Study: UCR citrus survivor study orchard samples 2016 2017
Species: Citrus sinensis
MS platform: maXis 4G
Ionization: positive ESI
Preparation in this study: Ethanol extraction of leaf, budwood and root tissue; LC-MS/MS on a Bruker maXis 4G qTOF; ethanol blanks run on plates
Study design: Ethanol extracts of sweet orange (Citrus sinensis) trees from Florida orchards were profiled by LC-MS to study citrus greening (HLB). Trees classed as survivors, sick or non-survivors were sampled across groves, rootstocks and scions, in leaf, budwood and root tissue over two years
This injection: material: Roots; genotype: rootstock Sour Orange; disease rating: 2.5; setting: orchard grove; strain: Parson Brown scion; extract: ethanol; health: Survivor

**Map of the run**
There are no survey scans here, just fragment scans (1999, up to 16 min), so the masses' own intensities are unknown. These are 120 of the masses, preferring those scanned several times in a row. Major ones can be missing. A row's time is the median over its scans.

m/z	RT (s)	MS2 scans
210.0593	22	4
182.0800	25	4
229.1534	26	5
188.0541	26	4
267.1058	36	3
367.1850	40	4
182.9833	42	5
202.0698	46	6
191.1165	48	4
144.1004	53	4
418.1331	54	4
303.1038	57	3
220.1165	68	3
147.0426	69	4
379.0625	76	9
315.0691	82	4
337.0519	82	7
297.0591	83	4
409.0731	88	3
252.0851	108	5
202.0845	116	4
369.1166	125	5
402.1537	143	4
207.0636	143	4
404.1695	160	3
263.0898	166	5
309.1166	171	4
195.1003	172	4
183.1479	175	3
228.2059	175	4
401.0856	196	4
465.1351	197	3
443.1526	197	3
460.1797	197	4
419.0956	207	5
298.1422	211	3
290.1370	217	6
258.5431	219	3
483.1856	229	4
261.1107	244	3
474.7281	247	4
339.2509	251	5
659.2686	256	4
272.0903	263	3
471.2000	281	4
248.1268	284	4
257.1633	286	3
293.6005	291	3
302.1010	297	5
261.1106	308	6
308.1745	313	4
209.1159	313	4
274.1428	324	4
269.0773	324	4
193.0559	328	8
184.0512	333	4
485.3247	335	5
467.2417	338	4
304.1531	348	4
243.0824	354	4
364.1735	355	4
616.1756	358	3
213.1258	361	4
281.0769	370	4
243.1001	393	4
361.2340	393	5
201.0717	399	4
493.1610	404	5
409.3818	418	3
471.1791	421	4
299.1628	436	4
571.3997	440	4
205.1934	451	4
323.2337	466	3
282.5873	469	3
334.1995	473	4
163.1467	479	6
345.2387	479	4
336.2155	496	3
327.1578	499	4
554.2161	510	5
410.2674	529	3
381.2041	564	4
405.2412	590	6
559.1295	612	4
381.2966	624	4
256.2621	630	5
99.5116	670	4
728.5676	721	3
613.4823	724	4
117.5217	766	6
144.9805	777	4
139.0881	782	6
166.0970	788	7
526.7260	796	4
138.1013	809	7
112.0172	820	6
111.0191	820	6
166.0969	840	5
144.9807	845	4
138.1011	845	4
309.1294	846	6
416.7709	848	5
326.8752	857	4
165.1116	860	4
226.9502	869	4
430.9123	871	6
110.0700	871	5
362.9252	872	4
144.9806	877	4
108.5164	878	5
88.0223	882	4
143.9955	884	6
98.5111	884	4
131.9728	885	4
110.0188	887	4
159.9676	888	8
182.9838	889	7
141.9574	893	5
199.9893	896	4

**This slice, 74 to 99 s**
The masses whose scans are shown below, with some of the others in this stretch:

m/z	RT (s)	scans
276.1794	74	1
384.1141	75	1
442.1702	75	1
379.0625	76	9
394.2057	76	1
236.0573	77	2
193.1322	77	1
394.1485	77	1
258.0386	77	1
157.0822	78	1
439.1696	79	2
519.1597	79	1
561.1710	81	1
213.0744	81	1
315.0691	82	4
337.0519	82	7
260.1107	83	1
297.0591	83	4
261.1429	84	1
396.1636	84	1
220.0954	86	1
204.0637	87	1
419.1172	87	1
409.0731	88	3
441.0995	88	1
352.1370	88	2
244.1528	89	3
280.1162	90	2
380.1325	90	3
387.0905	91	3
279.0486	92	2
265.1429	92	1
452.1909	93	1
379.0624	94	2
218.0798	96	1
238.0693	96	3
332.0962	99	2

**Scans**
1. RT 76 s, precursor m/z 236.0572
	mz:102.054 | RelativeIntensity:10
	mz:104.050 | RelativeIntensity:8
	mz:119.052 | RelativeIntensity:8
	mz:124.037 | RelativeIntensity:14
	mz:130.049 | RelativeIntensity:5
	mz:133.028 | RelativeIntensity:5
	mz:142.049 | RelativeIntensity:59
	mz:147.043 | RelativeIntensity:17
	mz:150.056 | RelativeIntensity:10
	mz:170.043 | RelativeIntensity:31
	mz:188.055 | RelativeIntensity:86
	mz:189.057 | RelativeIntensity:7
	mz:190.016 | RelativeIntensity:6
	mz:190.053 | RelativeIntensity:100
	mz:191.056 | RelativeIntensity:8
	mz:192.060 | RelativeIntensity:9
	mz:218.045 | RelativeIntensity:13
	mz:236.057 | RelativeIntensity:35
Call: Ion C8H14NO5S+, likely [M+H]+ of C8H13NO5S; structure open. Class: Carboxylic acids and derivatives.
Candidates for C8H13NO5S [M+H]+, with the chance of each: 0.14 2-[(2-carboxyacetyl)amino]-4-methylsulfanylbutanoic acid, CSCCC(NC(=O)CC(=O)O)C(=O)O (in silico); 0.03 CSCC(NC(=O)C(C)C(=O)O)C(=O)O; 0.83 not listed
Fragment ions: m/z 236.057 C8H14NO5S+ (precursor); m/z 218.045 C8H12NO4S+ (H2O lost); m/z 190.053 C7H12NO3S+ (CH2O2 lost); m/z 190.016 C6H8NO4S+ (C2H6O lost); m/z 188.055 C7H10NO5+ (CH4S lost); m/z 170.043 C7H8NO4+; m/z 150.056 C5H12NO2S+ (C3H2O3 lost); m/z 142.049 C6H8NO3+ (C2H6O2S lost); m/z 133.028 C8H5O2+; m/z 130.049 C5H8NO3+; m/z 124.037 C6H6NO2+; m/z 119.052 C5H11OS+; m/z 102.054 C4H8NO2+

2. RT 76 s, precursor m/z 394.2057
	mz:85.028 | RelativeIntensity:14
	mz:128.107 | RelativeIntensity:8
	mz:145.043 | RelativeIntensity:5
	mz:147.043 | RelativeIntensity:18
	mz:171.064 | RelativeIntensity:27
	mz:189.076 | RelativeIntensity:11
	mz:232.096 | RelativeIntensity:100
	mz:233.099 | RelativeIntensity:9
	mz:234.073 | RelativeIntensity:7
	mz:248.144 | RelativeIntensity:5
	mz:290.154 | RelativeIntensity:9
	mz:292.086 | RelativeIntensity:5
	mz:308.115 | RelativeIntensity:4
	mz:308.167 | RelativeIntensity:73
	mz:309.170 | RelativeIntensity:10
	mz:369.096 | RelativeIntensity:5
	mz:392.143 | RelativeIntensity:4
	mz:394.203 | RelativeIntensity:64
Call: Low-mass fragments fit 128.107 C7H14NO+, 85.028 C4H5O2+. Ranked ion formulas (unconfirmed): C21H32NO4S+, score 0.13.

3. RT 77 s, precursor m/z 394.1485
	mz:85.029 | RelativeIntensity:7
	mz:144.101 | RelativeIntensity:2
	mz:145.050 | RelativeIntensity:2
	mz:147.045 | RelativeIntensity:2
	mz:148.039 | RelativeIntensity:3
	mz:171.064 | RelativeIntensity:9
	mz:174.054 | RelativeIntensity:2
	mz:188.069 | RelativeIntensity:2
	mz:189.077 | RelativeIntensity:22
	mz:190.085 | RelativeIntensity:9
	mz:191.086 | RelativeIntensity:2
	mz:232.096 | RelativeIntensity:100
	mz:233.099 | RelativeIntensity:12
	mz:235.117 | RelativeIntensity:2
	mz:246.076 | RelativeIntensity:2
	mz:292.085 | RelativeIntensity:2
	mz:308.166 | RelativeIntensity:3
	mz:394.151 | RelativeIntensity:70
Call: Losses from the precursor: C6H10O5 to 232.096. Low-mass fragments fit 85.029 C4H5O2+.

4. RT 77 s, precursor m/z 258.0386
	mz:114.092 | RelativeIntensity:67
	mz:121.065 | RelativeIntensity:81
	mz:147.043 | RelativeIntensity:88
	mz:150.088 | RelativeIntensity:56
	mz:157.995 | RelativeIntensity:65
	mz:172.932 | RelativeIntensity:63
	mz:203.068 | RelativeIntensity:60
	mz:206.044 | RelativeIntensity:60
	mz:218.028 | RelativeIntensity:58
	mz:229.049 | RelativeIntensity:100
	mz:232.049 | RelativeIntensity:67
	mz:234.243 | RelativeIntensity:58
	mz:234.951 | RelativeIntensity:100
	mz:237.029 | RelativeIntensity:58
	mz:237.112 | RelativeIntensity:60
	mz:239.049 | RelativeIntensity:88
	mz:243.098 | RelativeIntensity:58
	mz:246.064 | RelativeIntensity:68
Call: Elutes with scan 1, and together they fit one molecule, C8H13NO5S, as [M+H]+ there and [M+Na]+ here. The ion is then C8H13NNaO5S+.

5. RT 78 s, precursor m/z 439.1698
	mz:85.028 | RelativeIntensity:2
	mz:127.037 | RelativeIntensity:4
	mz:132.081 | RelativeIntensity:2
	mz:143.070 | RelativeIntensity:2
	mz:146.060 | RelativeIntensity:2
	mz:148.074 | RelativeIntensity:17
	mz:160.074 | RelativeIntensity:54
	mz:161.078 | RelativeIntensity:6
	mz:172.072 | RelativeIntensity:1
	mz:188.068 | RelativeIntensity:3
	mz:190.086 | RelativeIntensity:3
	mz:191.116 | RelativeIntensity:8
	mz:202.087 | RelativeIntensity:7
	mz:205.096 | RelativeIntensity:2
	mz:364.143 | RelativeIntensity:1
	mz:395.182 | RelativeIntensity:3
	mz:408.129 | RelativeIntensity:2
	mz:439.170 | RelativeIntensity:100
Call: Ion C20H27N2O9+, likely [M+H]+ of C20H26N2O9; structure open.
Candidates for C20H26N2O9 [M+H]+, with the chance of each: 0.18 CNCCc1c[nH]c2ccc(OC3OC(COC(=O)CC(=O)O)C(O)C(O)C3O)cc12 (in silico); 0.82 not listed
Fragment ions: m/z 439.170 C20H27N2O9+ (precursor); m/z 408.129 C19H22NO9+ (CH5N lost); m/z 191.116 C11H15N2O+; m/z 190.086 C11H12NO2+; m/z 188.068 C11H10NO2+; m/z 160.074 C10H10NO+; m/z 148.074 C9H10NO+; m/z 132.081 C9H10N+; m/z 127.037 C6H7O3+

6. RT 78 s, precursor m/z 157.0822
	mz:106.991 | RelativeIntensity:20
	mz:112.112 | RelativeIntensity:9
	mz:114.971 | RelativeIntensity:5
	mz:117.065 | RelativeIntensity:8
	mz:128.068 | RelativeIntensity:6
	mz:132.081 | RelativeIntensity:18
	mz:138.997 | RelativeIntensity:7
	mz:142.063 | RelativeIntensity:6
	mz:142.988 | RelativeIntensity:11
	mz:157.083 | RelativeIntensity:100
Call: Best ion formula, uncertain: C6H14NaO3+. Another ion of the same compound would help confirm this.

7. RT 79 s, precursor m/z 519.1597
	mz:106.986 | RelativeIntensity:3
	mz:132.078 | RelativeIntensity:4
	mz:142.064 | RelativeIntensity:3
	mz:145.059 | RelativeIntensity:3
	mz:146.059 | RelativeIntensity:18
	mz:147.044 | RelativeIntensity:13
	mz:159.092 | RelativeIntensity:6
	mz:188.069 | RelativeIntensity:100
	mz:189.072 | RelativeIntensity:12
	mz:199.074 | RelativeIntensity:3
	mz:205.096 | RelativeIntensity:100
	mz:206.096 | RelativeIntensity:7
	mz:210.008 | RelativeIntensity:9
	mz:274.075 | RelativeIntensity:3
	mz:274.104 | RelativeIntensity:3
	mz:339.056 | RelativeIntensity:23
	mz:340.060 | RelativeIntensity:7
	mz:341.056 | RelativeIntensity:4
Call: Best ion formula, uncertain: C24H27N2O11+.
Fragment ions: m/z 341.056 C13H13N2O9+; m/z 206.096 C15H12N+; m/z 205.096 C11H13N2O2+; m/z 188.069 C11H10NO2+; m/z 147.044 C9H7O2+; m/z 146.059 C9H8NO+

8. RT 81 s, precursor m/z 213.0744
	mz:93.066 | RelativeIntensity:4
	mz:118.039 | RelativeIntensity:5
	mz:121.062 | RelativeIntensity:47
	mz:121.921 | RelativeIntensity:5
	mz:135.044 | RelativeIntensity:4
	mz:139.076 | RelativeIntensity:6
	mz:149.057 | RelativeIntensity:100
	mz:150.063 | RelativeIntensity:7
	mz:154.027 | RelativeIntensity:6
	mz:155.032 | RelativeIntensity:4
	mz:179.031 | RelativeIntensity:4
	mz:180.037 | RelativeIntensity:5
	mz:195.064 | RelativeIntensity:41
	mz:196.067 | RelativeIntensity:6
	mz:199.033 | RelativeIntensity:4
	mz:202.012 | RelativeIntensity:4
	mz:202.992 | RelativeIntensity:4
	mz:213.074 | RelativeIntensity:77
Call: Ion C10H13O5+, likely [M+H]+ of C10H12O5; structure open.
Fragment ions: m/z 213.074 C10H13O5+ (precursor); m/z 195.064 C10H11O4+ (H2O lost); m/z 149.057 C9H9O2+ (CH2O2 + H2O lost)

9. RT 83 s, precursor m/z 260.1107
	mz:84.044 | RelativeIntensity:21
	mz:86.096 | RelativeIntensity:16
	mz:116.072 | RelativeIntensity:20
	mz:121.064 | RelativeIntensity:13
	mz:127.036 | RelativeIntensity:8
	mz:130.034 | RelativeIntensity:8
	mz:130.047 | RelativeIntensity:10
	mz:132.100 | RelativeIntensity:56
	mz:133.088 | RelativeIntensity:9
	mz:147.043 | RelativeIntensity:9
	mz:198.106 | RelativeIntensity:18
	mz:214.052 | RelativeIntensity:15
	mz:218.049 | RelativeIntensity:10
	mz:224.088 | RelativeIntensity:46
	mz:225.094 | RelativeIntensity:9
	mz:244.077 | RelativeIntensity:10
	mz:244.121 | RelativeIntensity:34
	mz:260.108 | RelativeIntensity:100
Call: Losses from the precursor: 2 H2O to 224.088. Low-mass fragments fit 86.096 C5H12N+, 84.044 C4H6NO+.

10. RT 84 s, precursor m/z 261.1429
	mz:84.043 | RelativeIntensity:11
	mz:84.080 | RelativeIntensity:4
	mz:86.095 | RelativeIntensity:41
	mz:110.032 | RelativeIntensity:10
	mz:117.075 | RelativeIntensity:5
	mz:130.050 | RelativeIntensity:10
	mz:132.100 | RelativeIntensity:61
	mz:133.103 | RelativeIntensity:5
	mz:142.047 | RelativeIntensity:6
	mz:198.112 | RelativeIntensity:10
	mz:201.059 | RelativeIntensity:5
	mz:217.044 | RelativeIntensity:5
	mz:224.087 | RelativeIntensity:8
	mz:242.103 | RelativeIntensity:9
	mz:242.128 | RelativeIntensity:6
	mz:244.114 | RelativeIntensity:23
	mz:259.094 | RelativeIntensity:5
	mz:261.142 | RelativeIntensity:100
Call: Tentative: gamma-Glutamylleucine (C11H20N2O5, [M+H]+), CC(C)CC(NC(=O)CCC(N)C(=O)O)C(=O)O, or a close isomer.
Fragment ions: m/z 261.142 C11H21N2O5+ (precursor); m/z 244.114 C11H18NO5+ (NH3 lost); m/z 198.112 C10H16NO3+ (CH5NO2 lost); m/z 132.100 C6H14NO2+; m/z 86.095 C5H12N+; m/z 84.043 C4H6NO+

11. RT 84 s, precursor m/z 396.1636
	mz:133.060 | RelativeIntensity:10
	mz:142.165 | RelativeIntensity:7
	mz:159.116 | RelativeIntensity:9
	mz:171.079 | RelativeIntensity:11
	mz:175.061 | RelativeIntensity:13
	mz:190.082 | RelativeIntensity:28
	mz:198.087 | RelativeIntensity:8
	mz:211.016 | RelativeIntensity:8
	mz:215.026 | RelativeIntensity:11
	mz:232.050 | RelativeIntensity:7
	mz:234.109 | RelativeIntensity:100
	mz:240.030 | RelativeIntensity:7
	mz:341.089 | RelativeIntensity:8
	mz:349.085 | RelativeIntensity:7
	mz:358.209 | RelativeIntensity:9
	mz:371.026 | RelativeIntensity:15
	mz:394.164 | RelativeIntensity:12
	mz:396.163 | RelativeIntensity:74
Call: Ion C19H26NO8+, likely [M+H]+ of C19H25NO8; structure open. A better scan would help confirm this.
Candidates for C19H25NO8 [M+H]+, with the chance of each: 0.10 CC(O)Cc1cc(=O)c2cc(OC3OC(CO)C(O)C(O)C3O)ccc2n1C (in silico); 0.90 not listed
Fragment ions: m/z 396.163 C19H26NO8+ (precursor); m/z 234.109 C13H16NO3+; m/z 171.079 C12H11O+; m/z 159.116 C12H15+

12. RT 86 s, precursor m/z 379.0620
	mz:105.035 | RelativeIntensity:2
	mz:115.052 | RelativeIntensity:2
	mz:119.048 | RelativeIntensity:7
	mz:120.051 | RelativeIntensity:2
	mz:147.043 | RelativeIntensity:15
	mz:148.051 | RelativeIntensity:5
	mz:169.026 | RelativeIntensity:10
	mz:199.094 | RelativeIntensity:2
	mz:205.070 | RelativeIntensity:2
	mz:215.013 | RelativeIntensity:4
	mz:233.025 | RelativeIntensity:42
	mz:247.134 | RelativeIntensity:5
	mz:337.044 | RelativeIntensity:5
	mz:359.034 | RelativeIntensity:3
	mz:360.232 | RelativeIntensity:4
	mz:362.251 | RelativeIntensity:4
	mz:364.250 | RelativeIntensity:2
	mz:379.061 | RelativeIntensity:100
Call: Ion C15H16NaO10+, likely [M+Na]+ of C15H16O10; structure open. A better scan would help confirm this.
Candidates for C15H16O10 [M+Na]+, with the chance of each: 0.22 Coumaroyl + C6H9O8, O=C(C=Cc1ccc(O)cc1)OC(C(=O)O)C(O)C(O)C(O)C(=O)O; 0.78 not listed
Fragment ions: m/z 379.061 C15H16NaO10+ (precursor); m/z 233.025 C6H10NaO8+; m/z 215.013 C6H8NaO7+; m/z 205.070 C8H13O6+; m/z 147.043 C9H7O2+; m/z 119.048 C8H7O+; m/z 115.052 C9H7+

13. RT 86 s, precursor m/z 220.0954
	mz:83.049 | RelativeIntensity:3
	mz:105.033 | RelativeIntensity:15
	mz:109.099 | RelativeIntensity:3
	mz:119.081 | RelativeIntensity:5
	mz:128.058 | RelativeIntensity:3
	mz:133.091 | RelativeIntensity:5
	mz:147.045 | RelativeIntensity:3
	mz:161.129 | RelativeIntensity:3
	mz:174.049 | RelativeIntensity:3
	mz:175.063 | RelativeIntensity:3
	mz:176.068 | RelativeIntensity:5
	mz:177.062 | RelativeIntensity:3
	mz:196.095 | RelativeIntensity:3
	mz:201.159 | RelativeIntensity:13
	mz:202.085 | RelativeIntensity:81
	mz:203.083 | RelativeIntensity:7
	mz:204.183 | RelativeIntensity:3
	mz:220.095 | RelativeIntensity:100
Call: Composition C12H14NO3+; not identified further. A better scan would help confirm this.
Fragment ions: m/z 220.095 C12H14NO3+ (precursor); m/z 202.085 C12H12NO2+ (H2O lost); m/z 176.068 C10H10NO2+ (C2H4O lost); m/z 105.033 C7H5O+

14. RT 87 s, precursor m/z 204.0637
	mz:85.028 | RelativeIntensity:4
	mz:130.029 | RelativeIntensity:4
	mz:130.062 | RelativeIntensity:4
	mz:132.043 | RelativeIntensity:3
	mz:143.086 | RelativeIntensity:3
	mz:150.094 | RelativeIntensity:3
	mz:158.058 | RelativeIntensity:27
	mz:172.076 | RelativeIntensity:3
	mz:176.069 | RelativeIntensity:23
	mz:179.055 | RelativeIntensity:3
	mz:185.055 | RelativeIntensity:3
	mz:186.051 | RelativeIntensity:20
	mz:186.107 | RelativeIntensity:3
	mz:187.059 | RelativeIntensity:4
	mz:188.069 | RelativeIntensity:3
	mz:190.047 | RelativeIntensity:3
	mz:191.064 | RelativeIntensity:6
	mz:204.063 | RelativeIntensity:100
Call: Ion C11H10NO3+, likely [M+H]+ of C11H9NO3; structure open. A better scan would help confirm this.
Fragment ions: m/z 204.063 C11H10NO3+ (precursor); m/z 190.047 C10H8NO3+ (CH2 lost); m/z 176.069 C10H10NO2+ (CO lost); m/z 158.058 C10H8NO+ (CH2O2 lost); m/z 132.043 C8H6NO+ (C3H4O2 lost); m/z 85.028 C4H5O2+

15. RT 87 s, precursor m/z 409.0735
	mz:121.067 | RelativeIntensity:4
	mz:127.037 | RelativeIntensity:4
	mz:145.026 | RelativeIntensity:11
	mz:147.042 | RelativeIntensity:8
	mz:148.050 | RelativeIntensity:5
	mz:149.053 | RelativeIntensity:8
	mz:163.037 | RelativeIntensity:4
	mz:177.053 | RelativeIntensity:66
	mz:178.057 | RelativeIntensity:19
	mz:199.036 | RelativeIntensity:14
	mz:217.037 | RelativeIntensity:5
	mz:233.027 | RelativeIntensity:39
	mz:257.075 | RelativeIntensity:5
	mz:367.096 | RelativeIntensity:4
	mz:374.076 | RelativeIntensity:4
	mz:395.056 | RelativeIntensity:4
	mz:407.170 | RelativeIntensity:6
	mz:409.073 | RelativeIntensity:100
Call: Ion C16H18NaO11+, likely [M+Na]+ of C16H18O11; structure open.
Candidates for C16H18O11 [M+Na]+, with the chance of each: 0.14 O-Feruloylgalactaric acid, COc1cc(C=CC(=O)OC(C(=O)O)C(O)C(O)C(O)C(=O)O)ccc1O; 0.86 not listed
Fragment ions: m/z 409.073 C16H18NaO11+ (precursor); m/z 395.056 C15H16NaO11+ (CH2 lost); m/z 257.075 C13H14NaO4+; m/z 233.027 C8H9O8+; m/z 177.053 C10H9O3+; m/z 163.037 C9H7O3+; m/z 147.042 C9H7O2+; m/z 127.037 C6H7O3+

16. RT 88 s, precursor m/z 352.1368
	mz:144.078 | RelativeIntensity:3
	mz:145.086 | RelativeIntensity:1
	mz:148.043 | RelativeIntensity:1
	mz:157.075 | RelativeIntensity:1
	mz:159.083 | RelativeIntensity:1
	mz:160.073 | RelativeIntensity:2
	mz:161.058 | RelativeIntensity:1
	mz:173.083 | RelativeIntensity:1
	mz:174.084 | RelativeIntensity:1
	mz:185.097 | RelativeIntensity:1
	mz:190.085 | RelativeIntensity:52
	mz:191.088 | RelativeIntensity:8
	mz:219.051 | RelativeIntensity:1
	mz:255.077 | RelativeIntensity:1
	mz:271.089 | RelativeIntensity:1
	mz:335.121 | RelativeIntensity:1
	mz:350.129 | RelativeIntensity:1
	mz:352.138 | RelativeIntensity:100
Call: Ion C17H22NO7+, likely [M+H]+ of C17H21NO7; structure open.
Candidates for C17H21NO7 [M+H]+, with the chance of each: 0.09 Cn1c(=O)cc(COC2OC(CO)C(O)C(O)C2O)c2ccccc21 (in silico); 0.08 Cn1c(COC2OC(CO)C(O)C(O)C2O)cc(=O)c2ccccc21 (in silico); 0.83 not listed
Fragment ions: m/z 352.138 C17H22NO7+ (precursor); m/z 190.085 C11H12NO2+; m/z 144.078 C10H10N+

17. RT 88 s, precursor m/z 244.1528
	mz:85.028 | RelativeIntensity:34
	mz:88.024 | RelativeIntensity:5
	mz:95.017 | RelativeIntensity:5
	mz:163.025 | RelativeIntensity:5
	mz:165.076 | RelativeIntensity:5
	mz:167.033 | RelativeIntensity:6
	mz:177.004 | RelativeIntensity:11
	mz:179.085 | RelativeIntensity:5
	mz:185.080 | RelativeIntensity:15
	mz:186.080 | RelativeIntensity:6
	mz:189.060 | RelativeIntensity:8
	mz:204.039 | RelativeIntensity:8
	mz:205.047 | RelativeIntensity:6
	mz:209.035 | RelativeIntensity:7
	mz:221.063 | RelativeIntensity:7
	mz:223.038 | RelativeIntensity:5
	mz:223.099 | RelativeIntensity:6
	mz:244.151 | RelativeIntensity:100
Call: Best ion formula, uncertain: C12H22NO4+. A better scan would help confirm this.

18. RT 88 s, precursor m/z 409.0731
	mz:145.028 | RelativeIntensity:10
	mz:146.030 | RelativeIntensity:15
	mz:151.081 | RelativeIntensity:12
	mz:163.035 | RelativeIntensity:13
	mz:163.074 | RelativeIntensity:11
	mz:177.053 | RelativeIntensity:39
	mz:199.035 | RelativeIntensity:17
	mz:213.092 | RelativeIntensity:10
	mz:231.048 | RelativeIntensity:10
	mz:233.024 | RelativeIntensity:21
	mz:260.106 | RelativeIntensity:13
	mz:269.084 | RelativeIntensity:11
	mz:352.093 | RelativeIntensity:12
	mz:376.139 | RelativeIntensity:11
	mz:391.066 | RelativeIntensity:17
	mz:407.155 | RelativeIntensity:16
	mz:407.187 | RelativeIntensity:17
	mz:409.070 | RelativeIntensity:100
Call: Composition C16H18NaO11+; not identified further. A better scan would help confirm this.

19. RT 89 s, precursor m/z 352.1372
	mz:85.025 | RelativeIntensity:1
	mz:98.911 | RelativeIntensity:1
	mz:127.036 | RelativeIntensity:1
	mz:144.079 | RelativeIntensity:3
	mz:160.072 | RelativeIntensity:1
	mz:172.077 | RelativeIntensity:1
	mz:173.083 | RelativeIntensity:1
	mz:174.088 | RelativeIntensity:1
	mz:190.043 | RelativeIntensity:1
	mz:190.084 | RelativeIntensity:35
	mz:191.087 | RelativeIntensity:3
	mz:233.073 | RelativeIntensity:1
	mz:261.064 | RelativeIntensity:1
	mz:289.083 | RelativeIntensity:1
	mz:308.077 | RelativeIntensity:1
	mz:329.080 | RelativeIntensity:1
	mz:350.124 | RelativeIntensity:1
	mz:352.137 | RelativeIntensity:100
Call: Ion C17H22NO7+, likely [M+H]+ of C17H21NO7; structure open.
Candidates for C17H21NO7 [M+H]+, with the chance of each: 0.09 Cn1c(=O)cc(COC2OC(CO)C(O)C(O)C2O)c2ccccc21 (in silico); 0.08 Cn1c(COC2OC(CO)C(O)C(O)C2O)cc(=O)c2ccccc21 (in silico); 0.83 not listed
Fragment ions: m/z 352.137 C17H22NO7+ (precursor); m/z 190.084 C11H12NO2+; m/z 144.079 C10H10N+

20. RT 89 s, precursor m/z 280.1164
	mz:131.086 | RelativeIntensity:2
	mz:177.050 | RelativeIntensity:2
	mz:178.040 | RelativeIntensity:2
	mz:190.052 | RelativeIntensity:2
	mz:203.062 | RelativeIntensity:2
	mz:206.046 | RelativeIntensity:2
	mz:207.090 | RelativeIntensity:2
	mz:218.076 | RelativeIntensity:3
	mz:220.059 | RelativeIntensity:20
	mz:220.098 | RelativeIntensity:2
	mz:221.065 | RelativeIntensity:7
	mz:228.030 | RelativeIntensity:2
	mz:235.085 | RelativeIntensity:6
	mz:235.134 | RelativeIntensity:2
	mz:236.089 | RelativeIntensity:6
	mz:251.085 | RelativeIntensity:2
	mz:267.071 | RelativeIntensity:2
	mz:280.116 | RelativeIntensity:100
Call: Best ion formula, uncertain: C14H18NO5+. A better scan would help confirm this.
Fragment ions: m/z 280.116 C14H18NO5+ (precursor); m/z 236.089 C12H14NO4+ (C2H4O lost); m/z 220.059 C11H10NO4+ (C3H8O lost)

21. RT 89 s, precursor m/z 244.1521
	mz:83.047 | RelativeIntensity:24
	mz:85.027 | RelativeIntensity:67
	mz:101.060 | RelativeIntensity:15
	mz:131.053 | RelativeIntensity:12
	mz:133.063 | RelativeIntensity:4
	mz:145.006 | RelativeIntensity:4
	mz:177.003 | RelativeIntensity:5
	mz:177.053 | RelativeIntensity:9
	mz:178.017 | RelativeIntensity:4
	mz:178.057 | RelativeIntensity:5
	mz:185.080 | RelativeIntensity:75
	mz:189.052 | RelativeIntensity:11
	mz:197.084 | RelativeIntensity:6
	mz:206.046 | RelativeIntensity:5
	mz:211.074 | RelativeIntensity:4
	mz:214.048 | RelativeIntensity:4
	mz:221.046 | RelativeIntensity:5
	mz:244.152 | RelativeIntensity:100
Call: Best ion formula, uncertain: C12H22NO4+. A better scan would help confirm this.
Fragment ions: m/z 244.152 C12H22NO4+ (precursor); m/z 185.080 C9H13O4+ (C3H9N lost); m/z 133.063 C9H9O+; m/z 101.060 C5H9O2+; m/z 85.027 C4H5O2+; m/z 83.047 C5H7O+

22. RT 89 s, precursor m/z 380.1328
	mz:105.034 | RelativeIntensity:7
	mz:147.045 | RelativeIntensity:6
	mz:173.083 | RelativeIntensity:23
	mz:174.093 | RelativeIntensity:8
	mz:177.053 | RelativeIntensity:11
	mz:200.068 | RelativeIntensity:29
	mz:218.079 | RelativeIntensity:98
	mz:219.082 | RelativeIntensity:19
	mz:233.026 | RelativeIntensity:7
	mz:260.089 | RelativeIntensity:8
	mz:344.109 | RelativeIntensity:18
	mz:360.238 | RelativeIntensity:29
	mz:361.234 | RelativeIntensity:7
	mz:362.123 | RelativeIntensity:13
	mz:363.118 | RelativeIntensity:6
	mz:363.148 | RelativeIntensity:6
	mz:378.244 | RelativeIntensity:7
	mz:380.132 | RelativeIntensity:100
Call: Losses from the precursor: 2 H2O to 344.109, C6H10O5 to 218.079, C6H12O6 to 200.068, C8H13NO5 to 177.053. Ranked ion formulas (unconfirmed): C18H22NO8+, score 0.84; C19H26NO3S2+, score 0.12. Assuming C18H22NO8+: assigned ions: 362.123 C18H20NO7+, 344.109 C18H18NO6+, 260.089 C14H14NO4+, 233.026 C8H9O8+, 218.079 C12H12NO3+, 200.068 C12H10NO2+, 177.053 C10H9O3+, 105.034 C7H5O+.

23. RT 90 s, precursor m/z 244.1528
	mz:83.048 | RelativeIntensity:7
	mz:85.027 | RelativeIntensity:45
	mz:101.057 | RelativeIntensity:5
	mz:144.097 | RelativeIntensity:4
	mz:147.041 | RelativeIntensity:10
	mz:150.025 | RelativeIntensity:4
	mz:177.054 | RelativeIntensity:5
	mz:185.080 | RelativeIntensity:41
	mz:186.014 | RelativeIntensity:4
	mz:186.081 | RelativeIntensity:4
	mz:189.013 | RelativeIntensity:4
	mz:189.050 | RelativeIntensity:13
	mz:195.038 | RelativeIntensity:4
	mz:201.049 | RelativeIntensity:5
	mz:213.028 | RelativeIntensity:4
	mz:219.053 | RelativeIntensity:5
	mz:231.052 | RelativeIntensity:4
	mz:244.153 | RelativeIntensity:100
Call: Composition C12H22NO4+; not identified further. Class: Fatty Acyls.
Fragment ions: m/z 244.153 C12H22NO4+ (precursor); m/z 185.080 C9H13O4+ (C3H9N lost); m/z 85.027 C4H5O2+; m/z 83.048 C5H7O+

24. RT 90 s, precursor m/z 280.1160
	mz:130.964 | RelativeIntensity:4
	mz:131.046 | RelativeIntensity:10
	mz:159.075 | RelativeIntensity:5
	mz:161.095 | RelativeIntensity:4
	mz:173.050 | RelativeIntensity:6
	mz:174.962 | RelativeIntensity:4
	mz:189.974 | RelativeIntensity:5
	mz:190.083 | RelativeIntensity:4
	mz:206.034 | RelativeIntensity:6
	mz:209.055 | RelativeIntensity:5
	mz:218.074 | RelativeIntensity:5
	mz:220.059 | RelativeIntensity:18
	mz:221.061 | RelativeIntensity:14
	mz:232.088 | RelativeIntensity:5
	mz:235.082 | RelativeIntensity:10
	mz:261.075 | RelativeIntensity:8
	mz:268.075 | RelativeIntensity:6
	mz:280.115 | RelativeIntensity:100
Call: Best ion formula, uncertain: C14H18NO5+. A better scan would help confirm this.

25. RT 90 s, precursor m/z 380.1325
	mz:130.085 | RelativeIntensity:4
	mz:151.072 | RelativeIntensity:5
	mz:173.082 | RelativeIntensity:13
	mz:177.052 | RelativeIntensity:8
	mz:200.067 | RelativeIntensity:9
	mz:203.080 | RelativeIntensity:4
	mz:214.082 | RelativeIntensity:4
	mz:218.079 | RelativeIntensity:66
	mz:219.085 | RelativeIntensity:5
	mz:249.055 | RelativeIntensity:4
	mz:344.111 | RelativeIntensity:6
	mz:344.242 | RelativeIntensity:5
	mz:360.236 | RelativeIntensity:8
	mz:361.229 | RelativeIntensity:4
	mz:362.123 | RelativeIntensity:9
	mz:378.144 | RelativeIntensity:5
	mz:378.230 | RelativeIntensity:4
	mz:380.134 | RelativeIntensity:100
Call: Losses from the precursor: C6H10O5 to 218.079, C6H12O6 to 200.067, C8H13NO5 to 177.052.

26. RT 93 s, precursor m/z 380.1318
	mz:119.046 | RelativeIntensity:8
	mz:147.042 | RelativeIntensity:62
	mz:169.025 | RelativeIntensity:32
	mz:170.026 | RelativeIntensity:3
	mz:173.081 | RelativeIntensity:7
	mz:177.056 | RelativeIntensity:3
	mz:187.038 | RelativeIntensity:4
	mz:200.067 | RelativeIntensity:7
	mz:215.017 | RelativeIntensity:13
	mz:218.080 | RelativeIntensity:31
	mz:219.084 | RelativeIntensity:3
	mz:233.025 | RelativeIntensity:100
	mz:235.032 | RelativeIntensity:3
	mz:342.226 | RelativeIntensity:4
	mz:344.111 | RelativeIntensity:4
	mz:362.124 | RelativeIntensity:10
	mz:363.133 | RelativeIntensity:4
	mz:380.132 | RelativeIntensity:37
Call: Not annotated.

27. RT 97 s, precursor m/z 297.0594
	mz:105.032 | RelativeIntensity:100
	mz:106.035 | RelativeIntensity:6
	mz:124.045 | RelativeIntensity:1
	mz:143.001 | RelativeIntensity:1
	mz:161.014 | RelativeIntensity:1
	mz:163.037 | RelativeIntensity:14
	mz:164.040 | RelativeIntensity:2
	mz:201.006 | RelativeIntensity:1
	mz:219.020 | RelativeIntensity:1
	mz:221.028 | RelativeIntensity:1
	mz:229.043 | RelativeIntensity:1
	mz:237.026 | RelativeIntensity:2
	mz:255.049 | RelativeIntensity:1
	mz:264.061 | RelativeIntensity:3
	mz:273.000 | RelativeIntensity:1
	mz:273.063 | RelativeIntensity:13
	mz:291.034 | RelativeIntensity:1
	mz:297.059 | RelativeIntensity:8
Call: Best ion formula, uncertain: C13H13O8+.
Fragment ions: m/z 297.059 C13H13O8+ (precursor); m/z 163.037 C9H7O3+; m/z 105.032 C7H5O+

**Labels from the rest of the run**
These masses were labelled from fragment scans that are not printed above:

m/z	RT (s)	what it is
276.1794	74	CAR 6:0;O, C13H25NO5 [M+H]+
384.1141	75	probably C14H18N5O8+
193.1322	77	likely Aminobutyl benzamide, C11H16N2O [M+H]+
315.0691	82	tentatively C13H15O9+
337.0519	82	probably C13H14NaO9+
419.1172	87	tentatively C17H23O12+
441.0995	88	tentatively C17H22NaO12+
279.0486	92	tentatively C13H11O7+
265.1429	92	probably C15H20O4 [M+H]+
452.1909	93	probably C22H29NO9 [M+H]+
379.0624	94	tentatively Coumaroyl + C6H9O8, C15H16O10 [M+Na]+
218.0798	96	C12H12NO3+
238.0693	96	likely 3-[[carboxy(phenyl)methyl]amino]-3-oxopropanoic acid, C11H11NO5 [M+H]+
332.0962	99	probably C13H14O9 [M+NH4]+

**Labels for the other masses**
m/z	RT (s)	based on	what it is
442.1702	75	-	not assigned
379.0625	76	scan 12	probably C15H16O10 [M+Na]+
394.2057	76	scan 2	not assigned
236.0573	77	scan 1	probably C8H13NO5S [M+H]+
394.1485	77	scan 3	not assigned
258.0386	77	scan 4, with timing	probably [M+Na]+ of the molecule that gives 236.0573 (C8H13NO5S)
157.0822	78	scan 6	tentatively C6H14NaO3+
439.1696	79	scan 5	probably C20H26N2O9 [M+H]+
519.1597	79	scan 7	tentatively C24H27N2O11+
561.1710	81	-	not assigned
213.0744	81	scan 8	probably C10H12O5 [M+H]+
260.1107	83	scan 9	not assigned
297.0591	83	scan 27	tentatively C13H13O8+
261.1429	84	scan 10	tentatively gamma-Glutamylleucine or an isomer, C11H20N2O5 [M+H]+
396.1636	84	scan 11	probably C19H25NO8 [M+H]+
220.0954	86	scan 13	probably C12H14NO3+
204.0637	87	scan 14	probably C11H9NO3 [M+H]+
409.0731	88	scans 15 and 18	probably C16H18O11 [M+Na]+
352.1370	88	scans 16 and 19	probably C17H21NO7 [M+H]+
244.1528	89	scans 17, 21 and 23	tentatively C12H22NO4+
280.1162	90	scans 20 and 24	tentatively C14H18NO5+
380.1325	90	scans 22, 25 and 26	not assigned
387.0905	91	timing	probably [M+H]+ of the molecule that gives 409.0731 (C16H18O11)

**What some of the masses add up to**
- At 77 s, 2 masses probably come from one molecule, C8H13NO5S: 236.0573 [M+H]+ and 258.0386 [M+Na]+.
- At 88 s, 2 masses probably come from one molecule, C16H18O11: 409.0731 [M+Na]+ and 387.0905 [M+H]+.